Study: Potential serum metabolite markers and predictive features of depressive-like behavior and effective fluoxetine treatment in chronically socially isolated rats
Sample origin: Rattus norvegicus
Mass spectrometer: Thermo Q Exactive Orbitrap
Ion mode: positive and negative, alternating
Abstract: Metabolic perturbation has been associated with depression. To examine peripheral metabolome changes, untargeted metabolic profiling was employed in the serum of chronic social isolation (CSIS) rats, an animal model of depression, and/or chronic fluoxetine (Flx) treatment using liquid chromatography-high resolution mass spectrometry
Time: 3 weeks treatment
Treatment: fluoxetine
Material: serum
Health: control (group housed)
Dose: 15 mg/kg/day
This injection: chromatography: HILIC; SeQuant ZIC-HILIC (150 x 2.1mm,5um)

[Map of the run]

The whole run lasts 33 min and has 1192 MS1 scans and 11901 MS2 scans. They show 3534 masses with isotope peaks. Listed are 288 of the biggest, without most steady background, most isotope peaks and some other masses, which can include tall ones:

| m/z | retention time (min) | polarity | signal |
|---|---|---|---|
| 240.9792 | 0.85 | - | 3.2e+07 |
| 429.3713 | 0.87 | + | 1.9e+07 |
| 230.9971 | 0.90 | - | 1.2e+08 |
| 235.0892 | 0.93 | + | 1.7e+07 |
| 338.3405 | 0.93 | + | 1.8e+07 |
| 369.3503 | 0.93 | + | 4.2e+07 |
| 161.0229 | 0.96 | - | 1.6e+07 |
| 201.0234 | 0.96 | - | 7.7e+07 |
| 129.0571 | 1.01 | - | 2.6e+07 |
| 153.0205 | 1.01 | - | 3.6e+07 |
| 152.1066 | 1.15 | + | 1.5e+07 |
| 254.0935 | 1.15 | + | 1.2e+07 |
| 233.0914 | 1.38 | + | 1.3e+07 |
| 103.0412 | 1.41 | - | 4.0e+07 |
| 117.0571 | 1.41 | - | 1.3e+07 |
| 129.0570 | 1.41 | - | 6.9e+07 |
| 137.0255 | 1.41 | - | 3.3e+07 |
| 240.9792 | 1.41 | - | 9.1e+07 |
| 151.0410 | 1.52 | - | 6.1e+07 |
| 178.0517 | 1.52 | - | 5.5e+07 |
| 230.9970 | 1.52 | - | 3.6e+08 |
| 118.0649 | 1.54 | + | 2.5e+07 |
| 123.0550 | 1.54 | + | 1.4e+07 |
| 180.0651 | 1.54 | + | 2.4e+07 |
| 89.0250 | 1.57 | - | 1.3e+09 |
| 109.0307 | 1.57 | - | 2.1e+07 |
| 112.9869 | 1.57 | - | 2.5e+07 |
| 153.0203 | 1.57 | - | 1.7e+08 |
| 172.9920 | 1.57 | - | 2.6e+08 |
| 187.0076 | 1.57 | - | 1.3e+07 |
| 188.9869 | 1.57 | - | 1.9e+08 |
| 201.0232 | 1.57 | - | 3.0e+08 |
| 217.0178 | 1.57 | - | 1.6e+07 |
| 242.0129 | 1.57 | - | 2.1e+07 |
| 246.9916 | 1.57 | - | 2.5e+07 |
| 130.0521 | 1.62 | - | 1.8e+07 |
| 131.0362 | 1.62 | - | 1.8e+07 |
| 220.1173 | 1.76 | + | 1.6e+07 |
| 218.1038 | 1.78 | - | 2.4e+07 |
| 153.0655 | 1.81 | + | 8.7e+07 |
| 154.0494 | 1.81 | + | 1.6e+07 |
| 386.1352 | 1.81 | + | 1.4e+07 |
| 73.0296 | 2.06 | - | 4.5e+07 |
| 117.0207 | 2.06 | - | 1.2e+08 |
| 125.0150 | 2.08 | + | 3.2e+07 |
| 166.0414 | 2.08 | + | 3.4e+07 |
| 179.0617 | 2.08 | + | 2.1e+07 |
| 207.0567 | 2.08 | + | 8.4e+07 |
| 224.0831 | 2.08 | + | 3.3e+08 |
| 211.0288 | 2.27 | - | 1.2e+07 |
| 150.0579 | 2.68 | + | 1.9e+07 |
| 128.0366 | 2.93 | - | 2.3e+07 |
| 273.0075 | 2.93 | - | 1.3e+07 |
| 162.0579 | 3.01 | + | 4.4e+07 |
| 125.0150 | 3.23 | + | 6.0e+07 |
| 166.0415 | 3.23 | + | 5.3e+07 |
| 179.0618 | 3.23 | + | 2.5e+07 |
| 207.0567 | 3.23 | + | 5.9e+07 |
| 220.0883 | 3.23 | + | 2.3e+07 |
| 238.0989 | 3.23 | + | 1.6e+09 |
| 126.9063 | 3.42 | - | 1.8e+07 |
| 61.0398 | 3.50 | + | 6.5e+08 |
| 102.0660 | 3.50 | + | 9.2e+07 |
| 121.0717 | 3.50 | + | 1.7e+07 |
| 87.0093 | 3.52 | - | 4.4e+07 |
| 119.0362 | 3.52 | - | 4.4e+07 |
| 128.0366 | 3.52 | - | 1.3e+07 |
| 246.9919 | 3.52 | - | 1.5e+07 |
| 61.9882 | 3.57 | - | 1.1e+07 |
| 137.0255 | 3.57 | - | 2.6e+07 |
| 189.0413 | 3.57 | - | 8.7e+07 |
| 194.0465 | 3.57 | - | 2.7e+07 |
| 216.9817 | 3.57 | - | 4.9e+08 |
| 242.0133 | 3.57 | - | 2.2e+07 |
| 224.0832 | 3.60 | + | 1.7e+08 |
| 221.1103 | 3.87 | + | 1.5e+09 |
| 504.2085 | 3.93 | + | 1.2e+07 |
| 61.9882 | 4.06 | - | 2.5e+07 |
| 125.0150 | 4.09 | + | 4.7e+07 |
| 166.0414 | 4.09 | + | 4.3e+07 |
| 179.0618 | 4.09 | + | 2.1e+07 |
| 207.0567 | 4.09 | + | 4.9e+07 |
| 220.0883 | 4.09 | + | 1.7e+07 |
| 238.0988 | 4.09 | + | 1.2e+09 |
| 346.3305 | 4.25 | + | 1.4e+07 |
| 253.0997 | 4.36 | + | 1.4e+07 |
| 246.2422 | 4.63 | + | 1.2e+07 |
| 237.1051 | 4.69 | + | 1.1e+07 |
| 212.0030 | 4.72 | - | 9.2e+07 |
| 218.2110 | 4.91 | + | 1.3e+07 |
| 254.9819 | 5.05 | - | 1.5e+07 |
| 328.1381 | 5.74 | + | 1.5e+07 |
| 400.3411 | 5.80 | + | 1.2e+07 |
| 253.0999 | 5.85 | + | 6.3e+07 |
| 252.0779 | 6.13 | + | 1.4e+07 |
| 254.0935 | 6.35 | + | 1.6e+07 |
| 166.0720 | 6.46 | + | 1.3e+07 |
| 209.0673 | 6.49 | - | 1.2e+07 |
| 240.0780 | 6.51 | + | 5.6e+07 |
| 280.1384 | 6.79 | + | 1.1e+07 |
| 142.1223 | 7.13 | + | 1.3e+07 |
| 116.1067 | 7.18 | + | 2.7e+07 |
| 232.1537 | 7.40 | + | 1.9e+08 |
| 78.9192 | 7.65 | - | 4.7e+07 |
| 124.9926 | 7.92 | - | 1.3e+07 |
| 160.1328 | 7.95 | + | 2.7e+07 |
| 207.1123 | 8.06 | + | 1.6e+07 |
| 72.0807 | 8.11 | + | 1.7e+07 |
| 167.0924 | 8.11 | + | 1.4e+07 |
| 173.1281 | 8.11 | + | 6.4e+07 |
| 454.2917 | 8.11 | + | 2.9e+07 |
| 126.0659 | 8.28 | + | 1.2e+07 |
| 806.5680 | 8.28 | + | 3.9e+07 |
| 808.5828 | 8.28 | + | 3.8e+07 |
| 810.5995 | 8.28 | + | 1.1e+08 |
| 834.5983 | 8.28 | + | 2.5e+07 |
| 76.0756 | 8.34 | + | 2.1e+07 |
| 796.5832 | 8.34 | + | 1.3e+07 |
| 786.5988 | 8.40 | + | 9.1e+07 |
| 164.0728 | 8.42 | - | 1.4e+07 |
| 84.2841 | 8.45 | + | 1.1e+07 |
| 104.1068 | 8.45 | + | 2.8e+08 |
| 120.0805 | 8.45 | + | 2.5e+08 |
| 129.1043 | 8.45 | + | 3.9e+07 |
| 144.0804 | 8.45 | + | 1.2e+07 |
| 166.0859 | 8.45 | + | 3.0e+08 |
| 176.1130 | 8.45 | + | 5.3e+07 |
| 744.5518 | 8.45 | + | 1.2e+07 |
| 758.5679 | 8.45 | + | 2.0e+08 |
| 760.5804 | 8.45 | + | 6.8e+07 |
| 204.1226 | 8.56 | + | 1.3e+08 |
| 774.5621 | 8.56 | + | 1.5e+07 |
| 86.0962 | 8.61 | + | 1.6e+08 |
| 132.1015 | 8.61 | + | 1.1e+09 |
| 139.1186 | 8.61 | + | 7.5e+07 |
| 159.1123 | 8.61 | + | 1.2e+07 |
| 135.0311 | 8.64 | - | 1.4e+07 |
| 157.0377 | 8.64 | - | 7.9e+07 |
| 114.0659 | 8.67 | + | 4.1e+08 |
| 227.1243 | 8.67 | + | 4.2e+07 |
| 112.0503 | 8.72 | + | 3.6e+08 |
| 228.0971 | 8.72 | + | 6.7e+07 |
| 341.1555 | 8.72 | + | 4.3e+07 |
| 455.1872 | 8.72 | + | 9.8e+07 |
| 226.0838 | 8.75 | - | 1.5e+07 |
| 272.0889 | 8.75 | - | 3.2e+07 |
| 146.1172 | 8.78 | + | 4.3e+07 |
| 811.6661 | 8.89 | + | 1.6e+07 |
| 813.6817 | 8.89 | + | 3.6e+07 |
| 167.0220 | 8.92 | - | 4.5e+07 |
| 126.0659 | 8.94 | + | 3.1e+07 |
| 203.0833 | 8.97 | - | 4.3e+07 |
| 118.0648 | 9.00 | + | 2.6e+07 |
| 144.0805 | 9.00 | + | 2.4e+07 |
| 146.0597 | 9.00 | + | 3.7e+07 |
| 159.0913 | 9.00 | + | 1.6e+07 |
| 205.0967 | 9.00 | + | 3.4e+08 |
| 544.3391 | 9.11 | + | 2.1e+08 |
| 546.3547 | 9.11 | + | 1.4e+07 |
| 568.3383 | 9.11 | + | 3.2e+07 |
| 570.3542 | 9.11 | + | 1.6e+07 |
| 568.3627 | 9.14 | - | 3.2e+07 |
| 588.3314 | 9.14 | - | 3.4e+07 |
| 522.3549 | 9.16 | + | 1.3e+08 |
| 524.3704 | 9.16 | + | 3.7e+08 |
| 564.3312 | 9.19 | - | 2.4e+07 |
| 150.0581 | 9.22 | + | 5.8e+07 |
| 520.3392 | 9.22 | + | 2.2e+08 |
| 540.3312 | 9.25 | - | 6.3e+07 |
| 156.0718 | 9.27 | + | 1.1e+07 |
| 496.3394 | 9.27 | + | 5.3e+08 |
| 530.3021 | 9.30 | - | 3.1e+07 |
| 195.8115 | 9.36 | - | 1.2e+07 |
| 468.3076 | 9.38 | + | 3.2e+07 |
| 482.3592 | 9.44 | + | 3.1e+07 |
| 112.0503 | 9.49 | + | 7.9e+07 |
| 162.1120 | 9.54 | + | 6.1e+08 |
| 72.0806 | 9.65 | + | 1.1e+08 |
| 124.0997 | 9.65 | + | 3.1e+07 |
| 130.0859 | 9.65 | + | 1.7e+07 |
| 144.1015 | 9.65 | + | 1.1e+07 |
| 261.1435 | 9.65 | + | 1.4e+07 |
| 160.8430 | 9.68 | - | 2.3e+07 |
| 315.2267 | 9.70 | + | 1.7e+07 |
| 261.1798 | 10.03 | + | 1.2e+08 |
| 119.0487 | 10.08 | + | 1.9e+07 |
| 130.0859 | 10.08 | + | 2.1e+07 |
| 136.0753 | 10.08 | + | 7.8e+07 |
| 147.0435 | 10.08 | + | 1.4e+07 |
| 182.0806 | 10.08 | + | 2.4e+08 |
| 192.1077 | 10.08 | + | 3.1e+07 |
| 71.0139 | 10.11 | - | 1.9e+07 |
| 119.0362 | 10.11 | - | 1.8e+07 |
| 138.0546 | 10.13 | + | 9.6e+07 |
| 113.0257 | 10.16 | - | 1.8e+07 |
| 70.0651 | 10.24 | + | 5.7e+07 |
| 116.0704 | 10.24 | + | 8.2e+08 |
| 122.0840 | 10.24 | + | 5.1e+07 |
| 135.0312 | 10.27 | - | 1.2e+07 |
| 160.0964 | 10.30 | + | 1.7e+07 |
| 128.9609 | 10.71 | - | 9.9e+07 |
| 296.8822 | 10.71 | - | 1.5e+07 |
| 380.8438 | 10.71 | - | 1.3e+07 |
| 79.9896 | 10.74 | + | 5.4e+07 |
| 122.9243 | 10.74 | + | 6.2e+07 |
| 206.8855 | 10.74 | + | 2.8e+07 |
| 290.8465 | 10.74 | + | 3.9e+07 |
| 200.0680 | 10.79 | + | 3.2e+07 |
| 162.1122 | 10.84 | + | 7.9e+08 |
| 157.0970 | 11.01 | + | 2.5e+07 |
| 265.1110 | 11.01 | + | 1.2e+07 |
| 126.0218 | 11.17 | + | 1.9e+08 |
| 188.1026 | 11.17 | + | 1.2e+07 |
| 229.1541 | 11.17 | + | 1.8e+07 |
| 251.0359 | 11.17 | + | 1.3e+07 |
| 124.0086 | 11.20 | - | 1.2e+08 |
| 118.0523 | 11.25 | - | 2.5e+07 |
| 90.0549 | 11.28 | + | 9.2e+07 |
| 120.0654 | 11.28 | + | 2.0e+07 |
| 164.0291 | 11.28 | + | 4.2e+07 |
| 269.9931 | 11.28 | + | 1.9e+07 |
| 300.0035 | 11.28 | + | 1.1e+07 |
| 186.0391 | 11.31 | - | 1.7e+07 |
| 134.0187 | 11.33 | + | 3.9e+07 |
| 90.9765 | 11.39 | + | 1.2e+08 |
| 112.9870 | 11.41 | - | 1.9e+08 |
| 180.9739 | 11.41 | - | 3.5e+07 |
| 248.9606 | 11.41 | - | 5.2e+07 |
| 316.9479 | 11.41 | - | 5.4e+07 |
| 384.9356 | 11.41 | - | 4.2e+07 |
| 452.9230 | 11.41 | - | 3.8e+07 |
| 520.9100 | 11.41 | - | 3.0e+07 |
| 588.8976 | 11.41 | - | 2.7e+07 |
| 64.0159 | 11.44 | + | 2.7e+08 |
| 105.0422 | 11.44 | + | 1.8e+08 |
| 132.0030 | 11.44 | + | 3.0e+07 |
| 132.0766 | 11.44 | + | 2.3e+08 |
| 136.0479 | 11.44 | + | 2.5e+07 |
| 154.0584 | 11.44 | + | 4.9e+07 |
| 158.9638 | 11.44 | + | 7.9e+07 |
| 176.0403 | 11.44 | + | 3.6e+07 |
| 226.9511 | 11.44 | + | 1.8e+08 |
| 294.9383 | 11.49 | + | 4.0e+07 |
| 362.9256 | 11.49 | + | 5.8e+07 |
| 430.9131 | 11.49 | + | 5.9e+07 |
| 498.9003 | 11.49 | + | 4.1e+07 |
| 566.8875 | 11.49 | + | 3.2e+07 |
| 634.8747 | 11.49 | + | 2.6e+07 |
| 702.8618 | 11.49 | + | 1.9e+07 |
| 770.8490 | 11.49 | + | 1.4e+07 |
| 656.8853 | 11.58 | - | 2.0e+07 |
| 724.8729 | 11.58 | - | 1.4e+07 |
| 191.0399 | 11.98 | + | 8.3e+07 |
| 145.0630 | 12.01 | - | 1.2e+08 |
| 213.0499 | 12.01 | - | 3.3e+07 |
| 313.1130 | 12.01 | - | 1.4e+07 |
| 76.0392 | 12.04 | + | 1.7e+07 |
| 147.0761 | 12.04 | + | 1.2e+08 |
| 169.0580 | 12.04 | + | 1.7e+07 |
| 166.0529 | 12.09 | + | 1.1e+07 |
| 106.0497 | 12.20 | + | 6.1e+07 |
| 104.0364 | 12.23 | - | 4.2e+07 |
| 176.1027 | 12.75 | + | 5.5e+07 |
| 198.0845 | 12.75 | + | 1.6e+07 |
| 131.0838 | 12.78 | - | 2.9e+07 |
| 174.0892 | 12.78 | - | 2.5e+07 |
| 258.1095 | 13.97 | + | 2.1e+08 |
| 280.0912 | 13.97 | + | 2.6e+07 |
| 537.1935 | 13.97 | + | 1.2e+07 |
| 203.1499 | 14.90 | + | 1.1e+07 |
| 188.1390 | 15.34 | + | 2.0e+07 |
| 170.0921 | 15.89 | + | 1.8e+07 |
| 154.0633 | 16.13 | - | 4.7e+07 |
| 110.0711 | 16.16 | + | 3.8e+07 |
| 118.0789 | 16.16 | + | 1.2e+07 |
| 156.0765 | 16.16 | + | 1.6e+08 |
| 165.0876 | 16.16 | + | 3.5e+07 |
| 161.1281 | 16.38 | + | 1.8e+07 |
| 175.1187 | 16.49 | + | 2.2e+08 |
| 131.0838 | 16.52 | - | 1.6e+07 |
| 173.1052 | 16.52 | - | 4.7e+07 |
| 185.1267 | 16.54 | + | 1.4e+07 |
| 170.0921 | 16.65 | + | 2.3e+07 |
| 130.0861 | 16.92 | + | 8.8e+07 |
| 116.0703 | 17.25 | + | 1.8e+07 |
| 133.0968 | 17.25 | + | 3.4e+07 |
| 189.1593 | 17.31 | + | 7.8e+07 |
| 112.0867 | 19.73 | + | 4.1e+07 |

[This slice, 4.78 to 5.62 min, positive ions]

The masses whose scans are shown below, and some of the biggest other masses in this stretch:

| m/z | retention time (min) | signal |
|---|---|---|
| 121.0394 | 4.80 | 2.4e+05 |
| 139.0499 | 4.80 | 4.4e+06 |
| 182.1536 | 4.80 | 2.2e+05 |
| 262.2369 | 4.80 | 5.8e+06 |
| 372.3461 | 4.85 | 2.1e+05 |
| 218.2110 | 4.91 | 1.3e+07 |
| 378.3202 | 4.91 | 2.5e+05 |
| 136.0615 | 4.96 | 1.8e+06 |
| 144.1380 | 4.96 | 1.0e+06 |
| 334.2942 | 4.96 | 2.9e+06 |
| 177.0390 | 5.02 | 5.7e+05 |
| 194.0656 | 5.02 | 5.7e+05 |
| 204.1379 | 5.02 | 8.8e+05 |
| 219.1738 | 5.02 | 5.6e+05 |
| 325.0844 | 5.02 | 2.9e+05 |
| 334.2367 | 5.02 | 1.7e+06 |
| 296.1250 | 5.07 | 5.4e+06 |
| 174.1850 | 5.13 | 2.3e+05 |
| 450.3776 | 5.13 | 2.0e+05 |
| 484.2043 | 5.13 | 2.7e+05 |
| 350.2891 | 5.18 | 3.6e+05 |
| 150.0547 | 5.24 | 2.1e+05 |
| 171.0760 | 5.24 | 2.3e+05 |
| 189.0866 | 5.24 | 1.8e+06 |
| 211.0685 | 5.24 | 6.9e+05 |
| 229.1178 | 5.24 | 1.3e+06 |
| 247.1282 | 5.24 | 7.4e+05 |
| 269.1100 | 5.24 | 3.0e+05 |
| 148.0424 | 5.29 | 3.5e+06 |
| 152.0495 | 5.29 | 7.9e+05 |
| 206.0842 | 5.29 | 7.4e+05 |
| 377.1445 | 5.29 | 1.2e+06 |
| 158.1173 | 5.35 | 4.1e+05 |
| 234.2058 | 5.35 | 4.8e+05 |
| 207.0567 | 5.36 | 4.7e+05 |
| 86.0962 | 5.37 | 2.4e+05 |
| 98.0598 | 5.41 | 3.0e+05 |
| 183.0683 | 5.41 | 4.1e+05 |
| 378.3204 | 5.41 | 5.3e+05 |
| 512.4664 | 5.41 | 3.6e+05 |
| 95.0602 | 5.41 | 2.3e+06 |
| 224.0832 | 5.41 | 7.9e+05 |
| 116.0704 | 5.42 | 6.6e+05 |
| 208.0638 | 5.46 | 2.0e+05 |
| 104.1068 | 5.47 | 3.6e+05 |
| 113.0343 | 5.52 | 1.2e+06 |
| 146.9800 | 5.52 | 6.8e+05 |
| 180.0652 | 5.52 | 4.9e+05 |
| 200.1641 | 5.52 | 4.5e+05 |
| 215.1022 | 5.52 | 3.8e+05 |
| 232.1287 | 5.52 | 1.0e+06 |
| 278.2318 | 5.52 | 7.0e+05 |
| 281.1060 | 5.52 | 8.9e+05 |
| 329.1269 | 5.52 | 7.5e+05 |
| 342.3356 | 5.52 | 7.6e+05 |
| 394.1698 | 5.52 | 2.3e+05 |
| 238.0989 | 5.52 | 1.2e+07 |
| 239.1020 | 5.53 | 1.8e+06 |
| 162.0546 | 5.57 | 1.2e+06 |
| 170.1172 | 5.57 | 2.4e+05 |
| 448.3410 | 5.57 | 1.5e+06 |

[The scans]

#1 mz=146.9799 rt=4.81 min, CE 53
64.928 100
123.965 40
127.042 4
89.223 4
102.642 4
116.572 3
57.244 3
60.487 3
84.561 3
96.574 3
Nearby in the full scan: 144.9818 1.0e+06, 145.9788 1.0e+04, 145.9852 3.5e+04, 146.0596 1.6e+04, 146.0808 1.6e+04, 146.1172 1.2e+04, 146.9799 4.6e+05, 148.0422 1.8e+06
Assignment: Likely inorganic or metal-containing ion. A better scan would help confirm this. Estimated probability 0.78.

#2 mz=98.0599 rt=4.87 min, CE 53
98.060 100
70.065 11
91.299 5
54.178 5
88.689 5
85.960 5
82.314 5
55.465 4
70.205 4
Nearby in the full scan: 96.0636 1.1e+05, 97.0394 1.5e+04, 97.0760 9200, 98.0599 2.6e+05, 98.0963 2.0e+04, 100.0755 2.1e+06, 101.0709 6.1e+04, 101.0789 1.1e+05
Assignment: Ion formula C5H8NO+; adduct and structure open. A better scan would help confirm this.

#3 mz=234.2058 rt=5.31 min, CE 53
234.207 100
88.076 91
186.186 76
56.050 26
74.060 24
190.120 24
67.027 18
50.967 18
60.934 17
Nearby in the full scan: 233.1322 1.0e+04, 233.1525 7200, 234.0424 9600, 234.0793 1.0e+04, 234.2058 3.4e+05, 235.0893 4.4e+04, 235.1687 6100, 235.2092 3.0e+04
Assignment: Ion formula C12H28NO3+; adduct and structure open. Estimated probability 0.98.
Peaks:
m/z 56.050 C3H6N+
m/z 74.060 C3H8NO+
m/z 88.076 C4H10NO+
m/z 186.186 C11H24NO+ loss of CH4O2
m/z 234.207 C12H28NO3+ (precursor)

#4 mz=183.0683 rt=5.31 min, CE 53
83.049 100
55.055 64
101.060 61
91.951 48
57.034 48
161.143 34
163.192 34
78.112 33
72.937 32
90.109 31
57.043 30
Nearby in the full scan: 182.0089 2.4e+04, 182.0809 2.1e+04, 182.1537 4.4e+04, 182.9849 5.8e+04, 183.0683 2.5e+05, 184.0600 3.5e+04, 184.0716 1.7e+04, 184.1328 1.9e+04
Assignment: C6H15O4S+; most likely C6H14O4S as [M+H]+. No structure assigned. A better scan would help confirm this. Estimated probability 0.85.
Peaks:
m/z 55.055 C4H7+
m/z 57.034 C3H5O+
m/z 83.049 C5H7O+
m/z 101.060 C5H9O2+

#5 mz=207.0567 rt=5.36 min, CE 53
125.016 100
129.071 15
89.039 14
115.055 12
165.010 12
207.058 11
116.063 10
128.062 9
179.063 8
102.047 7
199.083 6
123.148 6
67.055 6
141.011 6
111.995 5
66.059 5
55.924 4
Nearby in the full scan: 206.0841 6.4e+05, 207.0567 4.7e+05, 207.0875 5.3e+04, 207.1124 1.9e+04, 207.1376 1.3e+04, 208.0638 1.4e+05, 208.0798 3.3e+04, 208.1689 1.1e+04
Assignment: Ion formula C12H12ClO+; adduct and structure open. Estimated probability 0.99.
Peaks:
m/z 67.055 C5H7+
m/z 89.039 C7H5+
m/z 115.055 C9H7+ loss of C3H5ClO
m/z 125.016 C7H6Cl+ loss of C5H6O
m/z 129.071 C10H9+ loss of C2H3ClO
m/z 141.011 C7H6ClO+ loss of C5H6
m/z 165.010 C9H6ClO+ loss of C3H6
m/z 179.063 C11H12Cl+ loss of CO
m/z 207.058 C12H12ClO+ (precursor)
Chance of each structure for C12H13ClO2 [M+H-H2O]+:
2-(2-chlorophenyl)-2-hydroxycyclohexan-1-one, O=C1CCCCC1(O)c1ccccc1Cl, p=0.15
other, p=0.85

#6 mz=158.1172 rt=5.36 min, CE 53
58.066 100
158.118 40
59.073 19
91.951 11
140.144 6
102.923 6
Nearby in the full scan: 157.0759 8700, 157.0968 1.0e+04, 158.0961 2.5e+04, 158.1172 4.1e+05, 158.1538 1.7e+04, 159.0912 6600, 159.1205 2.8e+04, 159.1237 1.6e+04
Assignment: C8H16NO2+; most likely C8H15NO2 as [M+H]+. No structure assigned. Estimated probability 0.80.
Peaks:
m/z 58.066 C3H8N+
m/z 158.118 C8H16NO2+ (precursor)

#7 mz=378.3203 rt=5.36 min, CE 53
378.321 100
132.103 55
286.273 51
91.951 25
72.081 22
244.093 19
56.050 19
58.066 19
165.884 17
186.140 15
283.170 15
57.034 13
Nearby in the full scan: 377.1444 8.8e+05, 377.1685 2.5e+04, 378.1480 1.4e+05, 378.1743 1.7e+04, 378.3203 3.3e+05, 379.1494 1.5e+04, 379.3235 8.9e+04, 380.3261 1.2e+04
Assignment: Best ion formula, uncertain: C20H44NO5+. A better scan would help confirm this.

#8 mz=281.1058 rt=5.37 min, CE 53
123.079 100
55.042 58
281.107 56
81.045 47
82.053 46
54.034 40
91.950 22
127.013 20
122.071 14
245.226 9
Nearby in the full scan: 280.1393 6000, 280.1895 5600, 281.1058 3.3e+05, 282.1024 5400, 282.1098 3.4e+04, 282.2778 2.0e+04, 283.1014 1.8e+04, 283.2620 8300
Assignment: Best ion formula, uncertain: C12H17N4O2S+. Estimated probability 0.73.
Peaks:
m/z 54.034 C3H4N+
m/z 81.045 C4H5N2+
m/z 122.071 C6H8N3+
m/z 123.079 C6H9N3+•
m/z 281.107 C12H17N4O2S+ (precursor)

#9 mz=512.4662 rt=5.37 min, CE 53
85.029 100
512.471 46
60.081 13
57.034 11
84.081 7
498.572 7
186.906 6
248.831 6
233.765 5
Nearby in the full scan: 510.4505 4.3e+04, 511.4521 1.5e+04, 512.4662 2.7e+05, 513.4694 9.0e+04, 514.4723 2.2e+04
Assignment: Ion formula C31H62NO4+; adduct and structure open. Estimated probability 1.00. Class: Fatty Acyls.
Peaks:
m/z 57.034 C3H5O+
m/z 60.081 C3H10N+
m/z 84.081 C5H10N+
m/z 85.029 C4H5O2+
m/z 512.471 C31H62NO4+ (precursor)

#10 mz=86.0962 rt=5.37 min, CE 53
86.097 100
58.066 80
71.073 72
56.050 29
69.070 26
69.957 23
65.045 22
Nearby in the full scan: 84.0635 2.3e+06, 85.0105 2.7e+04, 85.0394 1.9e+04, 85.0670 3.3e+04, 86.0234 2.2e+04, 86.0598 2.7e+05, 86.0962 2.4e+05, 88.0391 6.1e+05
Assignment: Ion formula C5H12N+; adduct and structure open. Estimated probability 1.00.
Peaks:
m/z 56.050 C3H6N+ loss of C2H6
m/z 58.066 C3H8N+ loss of C2H4
m/z 69.070 C5H9+ loss of NH3
m/z 86.097 C5H12N+ (precursor)

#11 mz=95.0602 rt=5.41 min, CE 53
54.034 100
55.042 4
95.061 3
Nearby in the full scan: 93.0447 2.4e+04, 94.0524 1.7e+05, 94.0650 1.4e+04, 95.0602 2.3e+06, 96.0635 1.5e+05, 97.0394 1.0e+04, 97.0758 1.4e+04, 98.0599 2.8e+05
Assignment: Ion formula C5H7N2+; adduct and structure open. Estimated probability 1.00.
Peaks:
m/z 54.034 C3H4N+ loss of C2H3N
m/z 95.061 C5H7N2+ (precursor)

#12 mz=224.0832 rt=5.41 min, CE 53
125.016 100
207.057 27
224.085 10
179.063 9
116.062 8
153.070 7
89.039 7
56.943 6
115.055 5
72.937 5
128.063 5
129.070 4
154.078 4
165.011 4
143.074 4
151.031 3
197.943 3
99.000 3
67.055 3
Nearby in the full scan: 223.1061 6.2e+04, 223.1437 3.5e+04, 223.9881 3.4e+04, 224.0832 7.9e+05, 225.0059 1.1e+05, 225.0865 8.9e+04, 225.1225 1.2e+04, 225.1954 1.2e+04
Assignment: Ion formula C12H15ClNO+; adduct and structure open. Estimated probability 1.00. Class: Benzene and substituted derivatives.
Peaks:
m/z 89.039 C7H5+
m/z 115.055 C9H7+
m/z 125.016 C7H6Cl+ loss of C5H9NO
m/z 129.070 C10H9+ loss of C2H6ClNO
m/z 179.063 C11H12Cl+ loss of CH3NO
m/z 207.057 C12H12ClO+ loss of NH3
m/z 224.085 C12H15ClNO+ (precursor)

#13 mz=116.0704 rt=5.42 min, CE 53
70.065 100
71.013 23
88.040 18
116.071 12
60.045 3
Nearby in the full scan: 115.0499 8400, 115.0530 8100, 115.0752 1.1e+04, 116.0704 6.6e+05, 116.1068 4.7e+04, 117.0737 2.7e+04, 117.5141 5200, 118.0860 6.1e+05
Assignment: C5H10NO2+; most likely C5H9NO2 as [M+H]+. No structure assigned. Estimated probability 0.88. Class: Carboxylic acids and derivatives.
Peaks:
m/z 70.065 C4H8N+ loss of CH2O2
m/z 71.013 C3H3O2+ loss of C2H7N
m/z 88.040 C3H6NO2+ loss of C2H4
m/z 116.071 C5H10NO2+ (precursor)
Chance of each structure for C5H9NO2 [M+H]+:
Proline, O=C(O)C1CCCN1, p=0.41
other, p=0.59

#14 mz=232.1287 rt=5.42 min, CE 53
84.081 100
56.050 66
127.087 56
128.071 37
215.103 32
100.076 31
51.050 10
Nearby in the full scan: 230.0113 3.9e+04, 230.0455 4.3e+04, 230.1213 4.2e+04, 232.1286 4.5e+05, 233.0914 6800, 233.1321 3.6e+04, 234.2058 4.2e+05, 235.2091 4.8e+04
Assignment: C9H18N3O4+; most likely C9H17N3O4 as [M+H]+. No structure assigned. Estimated probability 0.89.
Peaks:
m/z 56.050 C3H6N+
m/z 84.081 C5H10N+
m/z 100.076 C5H10NO+
m/z 127.087 C6H11N2O+
m/z 128.071 C6H10NO2+
m/z 215.103 C9H15N2O4+ loss of NH3
Chance of each structure:
N-acetylhomocitrulline, CC(=O)NC(CCCCNC(N)=O)C(=O)O as [M+H]+, p=0.35
N6-[(2-Propynyloxy)carbonyl]-lysine, C#COC(=O)NCCCCC(N)C(=O)O as [M+NH4]+, p=0.03
other, p=0.62

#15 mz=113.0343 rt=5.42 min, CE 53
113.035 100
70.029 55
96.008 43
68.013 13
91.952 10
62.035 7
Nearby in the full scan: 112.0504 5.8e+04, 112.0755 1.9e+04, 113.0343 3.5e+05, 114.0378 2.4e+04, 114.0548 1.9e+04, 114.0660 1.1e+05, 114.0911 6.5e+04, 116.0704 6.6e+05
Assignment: Ion formula C4H5N2O2+; adduct and structure open. Estimated probability 1.00.
Peaks:
m/z 68.013 C3H2NO+ loss of CH3NO
m/z 70.029 C3H4NO+ loss of HNCO
m/z 96.008 C4H2NO2+ loss of NH3
m/z 113.035 C4H5N2O2+ (precursor)

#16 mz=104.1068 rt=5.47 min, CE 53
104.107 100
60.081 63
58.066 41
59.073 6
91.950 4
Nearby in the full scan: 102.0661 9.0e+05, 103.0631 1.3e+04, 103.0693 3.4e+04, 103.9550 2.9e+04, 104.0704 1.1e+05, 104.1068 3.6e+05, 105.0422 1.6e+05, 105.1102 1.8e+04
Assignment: Tentatively Choline, C[N+](C)(C)CCO or a related isomer (C5H14NO, [M]+). Estimated probability 0.62. Class: Organonitrogen compounds.
Peaks:
m/z 58.066 C3H8N+ loss of C2H6O
m/z 60.081 C3H10N+ loss of C2H4O
m/z 104.107 C5H14NO+ (precursor)
Chance of each structure for C5H14NO [M]+:
Choline, C[N+](C)(C)CCO, p=0.47
other, p=0.53

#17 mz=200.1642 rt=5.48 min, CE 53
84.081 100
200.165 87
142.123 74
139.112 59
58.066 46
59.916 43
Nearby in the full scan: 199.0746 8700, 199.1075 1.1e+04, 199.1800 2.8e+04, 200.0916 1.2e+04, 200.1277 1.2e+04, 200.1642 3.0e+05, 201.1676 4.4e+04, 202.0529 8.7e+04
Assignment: Ion formula C11H22NO2+; adduct and structure open. Estimated probability 0.93.
Peaks:
m/z 58.066 C3H8N+
m/z 84.081 C5H10N+
m/z 139.112 C9H15O+ loss of C2H7NO
m/z 142.123 C8H16NO+ loss of C3H6O
m/z 200.165 C11H22NO2+ (precursor)
Chance of each structure for C11H21NO2 [M+H]+:
CC1CCC2(O)C(CO)CN(C)CC12 (in silico), p=0.06
4-[methyl(oxan-4-yl)amino]pentan-2-one, CC(=O)CC(C)N(C)C1CCOCC1, p=0.05
other, p=0.89

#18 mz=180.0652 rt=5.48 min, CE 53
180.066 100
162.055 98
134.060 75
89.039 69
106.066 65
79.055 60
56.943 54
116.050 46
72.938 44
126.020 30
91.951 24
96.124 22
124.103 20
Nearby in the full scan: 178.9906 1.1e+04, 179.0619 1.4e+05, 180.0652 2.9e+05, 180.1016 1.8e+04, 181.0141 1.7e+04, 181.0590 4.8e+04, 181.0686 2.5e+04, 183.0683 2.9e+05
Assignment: C9H10NO3+; most likely C9H9NO3 as [M+H]+. No structure assigned. Estimated probability 0.85.
Peaks:
m/z 79.055 C6H7+
m/z 89.039 C7H5+ loss of C2H5NO3
m/z 106.066 C7H8N+ loss of C2H2O3
m/z 116.050 C8H6N+ loss of CH2O2 + H2O
m/z 126.020 C5H4NO3+ loss of C4H6
m/z 134.060 C8H8NO+ loss of CH2O2
m/z 162.055 C9H8NO2+ loss of H2O
m/z 180.066 C9H10NO3+ (precursor)

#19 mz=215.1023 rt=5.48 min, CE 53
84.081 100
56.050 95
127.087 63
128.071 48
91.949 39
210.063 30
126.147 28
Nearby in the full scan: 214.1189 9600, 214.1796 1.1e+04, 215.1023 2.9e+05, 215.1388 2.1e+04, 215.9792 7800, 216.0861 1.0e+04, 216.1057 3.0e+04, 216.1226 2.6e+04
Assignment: Comes out with scan 14, and the two masses fit one molecule, C9H17N3O4, as [M+H]+ there and [M+H-NH3]+ here. The ion is then C9H15N2O4+.
Peaks:
m/z 56.050 C3H6N+
m/z 84.081 C5H10N+
m/z 127.087 C6H11N2O+ loss of C3H4O3
m/z 128.071 C6H10NO2+ loss of C3H5NO2

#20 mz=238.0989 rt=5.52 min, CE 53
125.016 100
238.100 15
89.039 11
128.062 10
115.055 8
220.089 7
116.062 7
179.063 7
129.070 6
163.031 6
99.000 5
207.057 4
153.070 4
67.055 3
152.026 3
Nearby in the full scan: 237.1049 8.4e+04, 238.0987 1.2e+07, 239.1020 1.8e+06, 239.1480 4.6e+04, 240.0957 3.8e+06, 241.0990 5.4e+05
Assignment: Neutral formula C13H16ClNO ([M+H]+); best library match Ketamine, SMILES CNC1(c2ccccc2Cl)CCCCC1=O. Class: Benzenoids / Benzene and substituted derivatives.
Peaks:
m/z 67.055 C5H7+
m/z 89.039 C7H5+
m/z 99.000 C5H4Cl+
m/z 115.055 C9H7+
m/z 125.016 C7H6Cl+ chlorobenzyl
m/z 128.062 C10H8+•
m/z 129.070 C10H9+
m/z 152.026 C8H7ClN+ loss of C5H10O
m/z 163.031 C10H8Cl+ loss of C3H9NO
m/z 238.100 C13H17ClNO+ (precursor)

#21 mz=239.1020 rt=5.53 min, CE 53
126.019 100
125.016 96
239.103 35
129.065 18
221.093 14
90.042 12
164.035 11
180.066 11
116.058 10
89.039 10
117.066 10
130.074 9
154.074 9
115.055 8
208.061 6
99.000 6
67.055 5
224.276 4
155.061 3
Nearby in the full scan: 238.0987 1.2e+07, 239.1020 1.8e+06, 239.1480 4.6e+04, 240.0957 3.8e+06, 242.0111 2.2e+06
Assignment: Ion formula C13H17ClNO+; adduct and structure open. The selected precursor is its M+1 isotope peak.

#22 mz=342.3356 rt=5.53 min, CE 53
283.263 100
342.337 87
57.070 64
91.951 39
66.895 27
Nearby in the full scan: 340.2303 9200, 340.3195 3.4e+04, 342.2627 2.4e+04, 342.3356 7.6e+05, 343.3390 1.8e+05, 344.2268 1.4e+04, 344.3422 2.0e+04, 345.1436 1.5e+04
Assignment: Ion formula C21H44NO2+; adduct and structure open. Estimated probability 0.97.
Peaks:
m/z 57.070 C4H9+
m/z 283.263 C18H35O2+ loss of C3H9N
m/z 342.337 C21H44NO2+ (precursor)
Chance of each structure for C21H44NO2 [M]+:
hexadecanoylcholine, CCCCCCCCCCCCCCCC(=O)OCC[N+](C)(C)C, p=0.18
other, p=0.82

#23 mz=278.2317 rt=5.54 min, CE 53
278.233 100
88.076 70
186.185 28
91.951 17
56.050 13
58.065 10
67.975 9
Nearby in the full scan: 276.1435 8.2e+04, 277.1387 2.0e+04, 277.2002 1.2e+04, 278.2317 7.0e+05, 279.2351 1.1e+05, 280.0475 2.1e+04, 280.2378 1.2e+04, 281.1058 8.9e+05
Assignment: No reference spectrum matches. No formula scored well.

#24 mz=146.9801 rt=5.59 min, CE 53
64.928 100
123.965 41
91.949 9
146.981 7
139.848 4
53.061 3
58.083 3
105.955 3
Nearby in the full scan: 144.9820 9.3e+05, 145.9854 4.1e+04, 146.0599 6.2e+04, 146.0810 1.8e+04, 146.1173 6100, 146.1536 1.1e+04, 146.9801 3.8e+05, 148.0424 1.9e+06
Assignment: Likely inorganic or metal-containing ion. Estimated probability 0.80.

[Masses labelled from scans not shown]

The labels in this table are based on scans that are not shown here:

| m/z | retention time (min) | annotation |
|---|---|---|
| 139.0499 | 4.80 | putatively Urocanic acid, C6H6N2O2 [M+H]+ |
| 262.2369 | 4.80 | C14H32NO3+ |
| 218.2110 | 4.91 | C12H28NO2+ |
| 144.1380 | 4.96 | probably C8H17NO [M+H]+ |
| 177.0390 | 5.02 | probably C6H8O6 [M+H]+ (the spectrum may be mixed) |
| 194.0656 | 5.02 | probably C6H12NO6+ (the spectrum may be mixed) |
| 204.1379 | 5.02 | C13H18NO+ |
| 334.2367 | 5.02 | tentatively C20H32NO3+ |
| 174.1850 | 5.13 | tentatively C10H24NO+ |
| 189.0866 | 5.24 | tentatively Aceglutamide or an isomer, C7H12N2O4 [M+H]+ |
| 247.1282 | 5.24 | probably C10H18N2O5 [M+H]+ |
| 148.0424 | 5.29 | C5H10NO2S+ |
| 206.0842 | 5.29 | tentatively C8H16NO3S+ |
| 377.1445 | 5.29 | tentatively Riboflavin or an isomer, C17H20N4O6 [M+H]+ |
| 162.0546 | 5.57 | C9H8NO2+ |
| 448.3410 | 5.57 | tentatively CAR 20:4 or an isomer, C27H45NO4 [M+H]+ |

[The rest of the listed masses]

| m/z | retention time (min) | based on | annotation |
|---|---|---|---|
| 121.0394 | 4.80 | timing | probably [M+H-H2O]+ of the molecule that gives 139.0499 (putatively Urocanic acid) |
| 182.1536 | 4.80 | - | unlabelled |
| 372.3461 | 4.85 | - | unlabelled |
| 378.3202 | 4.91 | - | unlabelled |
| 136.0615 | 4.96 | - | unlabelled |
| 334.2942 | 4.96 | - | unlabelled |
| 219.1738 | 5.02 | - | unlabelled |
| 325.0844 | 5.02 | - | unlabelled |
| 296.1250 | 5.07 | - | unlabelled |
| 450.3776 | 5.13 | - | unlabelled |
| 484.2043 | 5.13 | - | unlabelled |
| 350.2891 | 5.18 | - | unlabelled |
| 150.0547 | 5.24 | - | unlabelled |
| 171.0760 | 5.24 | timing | probably [M+H-H2O]+ of the molecule that gives 189.0866 (tentatively Aceglutamide or an isomer) |
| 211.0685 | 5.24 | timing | probably [M+Na]+ of the molecule that gives 189.0866 (tentatively Aceglutamide or an isomer) |
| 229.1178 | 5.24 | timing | probably [M+H-H2O]+ of the molecule that gives 247.1282 (C10H18N2O5) |
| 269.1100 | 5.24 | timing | probably [M+Na]+ of the molecule that gives 247.1282 (C10H18N2O5) |
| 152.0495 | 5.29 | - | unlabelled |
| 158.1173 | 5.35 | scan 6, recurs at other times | probably C8H15NO2 [M+H]+ (perhaps background, or a peak's tail) |
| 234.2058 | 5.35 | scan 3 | C12H28NO3+ |
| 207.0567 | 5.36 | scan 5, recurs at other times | C12H12ClO+ (perhaps background, or a peak's tail) |
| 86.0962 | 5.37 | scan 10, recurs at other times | C5H12N+ (perhaps background, or a peak's tail) |
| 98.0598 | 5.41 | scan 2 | probably C5H8NO+ |
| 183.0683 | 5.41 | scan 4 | probably C6H14O4S [M+H]+ |
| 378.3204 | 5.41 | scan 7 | tentatively C20H44NO5+ |
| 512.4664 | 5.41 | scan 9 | C31H62NO4+ |
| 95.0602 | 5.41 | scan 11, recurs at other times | C5H7N2+ (perhaps background, or a peak's tail) |
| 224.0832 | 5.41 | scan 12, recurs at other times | C12H15ClNO+ (perhaps background, or a peak's tail) |
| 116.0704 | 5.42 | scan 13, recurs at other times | probably C5H9NO2 [M+H]+ (perhaps background, or a peak's tail) |
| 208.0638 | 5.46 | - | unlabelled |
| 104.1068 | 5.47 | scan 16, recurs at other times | tentatively Choline or an isomer, C5H14NO [M]+ (perhaps background, or a peak's tail) |
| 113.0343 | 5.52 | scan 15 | C4H5N2O2+ |
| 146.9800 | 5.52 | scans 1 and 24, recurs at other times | probably an inorganic or metal-containing ion (perhaps background, or a peak's tail) |
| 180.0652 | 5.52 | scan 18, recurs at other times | probably C9H9NO3 [M+H]+ (perhaps background, or a peak's tail) |
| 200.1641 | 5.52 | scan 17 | C11H22NO2+ |
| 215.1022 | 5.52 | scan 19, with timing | probably [M+H-NH3]+ of the molecule that gives 232.1287 (C9H17N3O4) |
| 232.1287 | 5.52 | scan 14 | probably C9H17N3O4 [M+H]+ |
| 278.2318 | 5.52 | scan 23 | unlabelled |
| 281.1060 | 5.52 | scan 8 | tentatively C12H17N4O2S+ |
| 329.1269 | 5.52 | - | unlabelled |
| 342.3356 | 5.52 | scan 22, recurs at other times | C21H44NO2+ (perhaps background, or a peak's tail) |
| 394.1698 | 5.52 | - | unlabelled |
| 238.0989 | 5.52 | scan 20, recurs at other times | putatively Ketamine, C13H16ClNO [M+H]+ (perhaps background, or a peak's tail) |
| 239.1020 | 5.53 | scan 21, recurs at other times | perhaps an isotope peak of C13H17ClNO+ (perhaps background, or a peak's tail) |
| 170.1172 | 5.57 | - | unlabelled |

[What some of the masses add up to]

- At 4.80 min, 2 masses probably come from one molecule, putatively Urocanic acid (C6H6N2O2): 139.0499 [M+H]+ and 121.0394 [M+H-H2O]+.
- At 5.24 min, 3 masses probably come from one molecule, tentatively Aceglutamide or an isomer (C7H12N2O4): 189.0866 [M+H]+, 211.0685 [M+Na]+ and 171.0760 [M+H-H2O]+.
- At 5.24 min, 3 masses probably come from one molecule, C10H18N2O5: 247.1282 [M+H]+, 269.1100 [M+Na]+ and 229.1178 [M+H-H2O]+.
- At 5.52 min, 2 masses probably come from one molecule, C9H17N3O4: 232.1287 [M+H]+ and 215.1022 [M+H-NH3]+.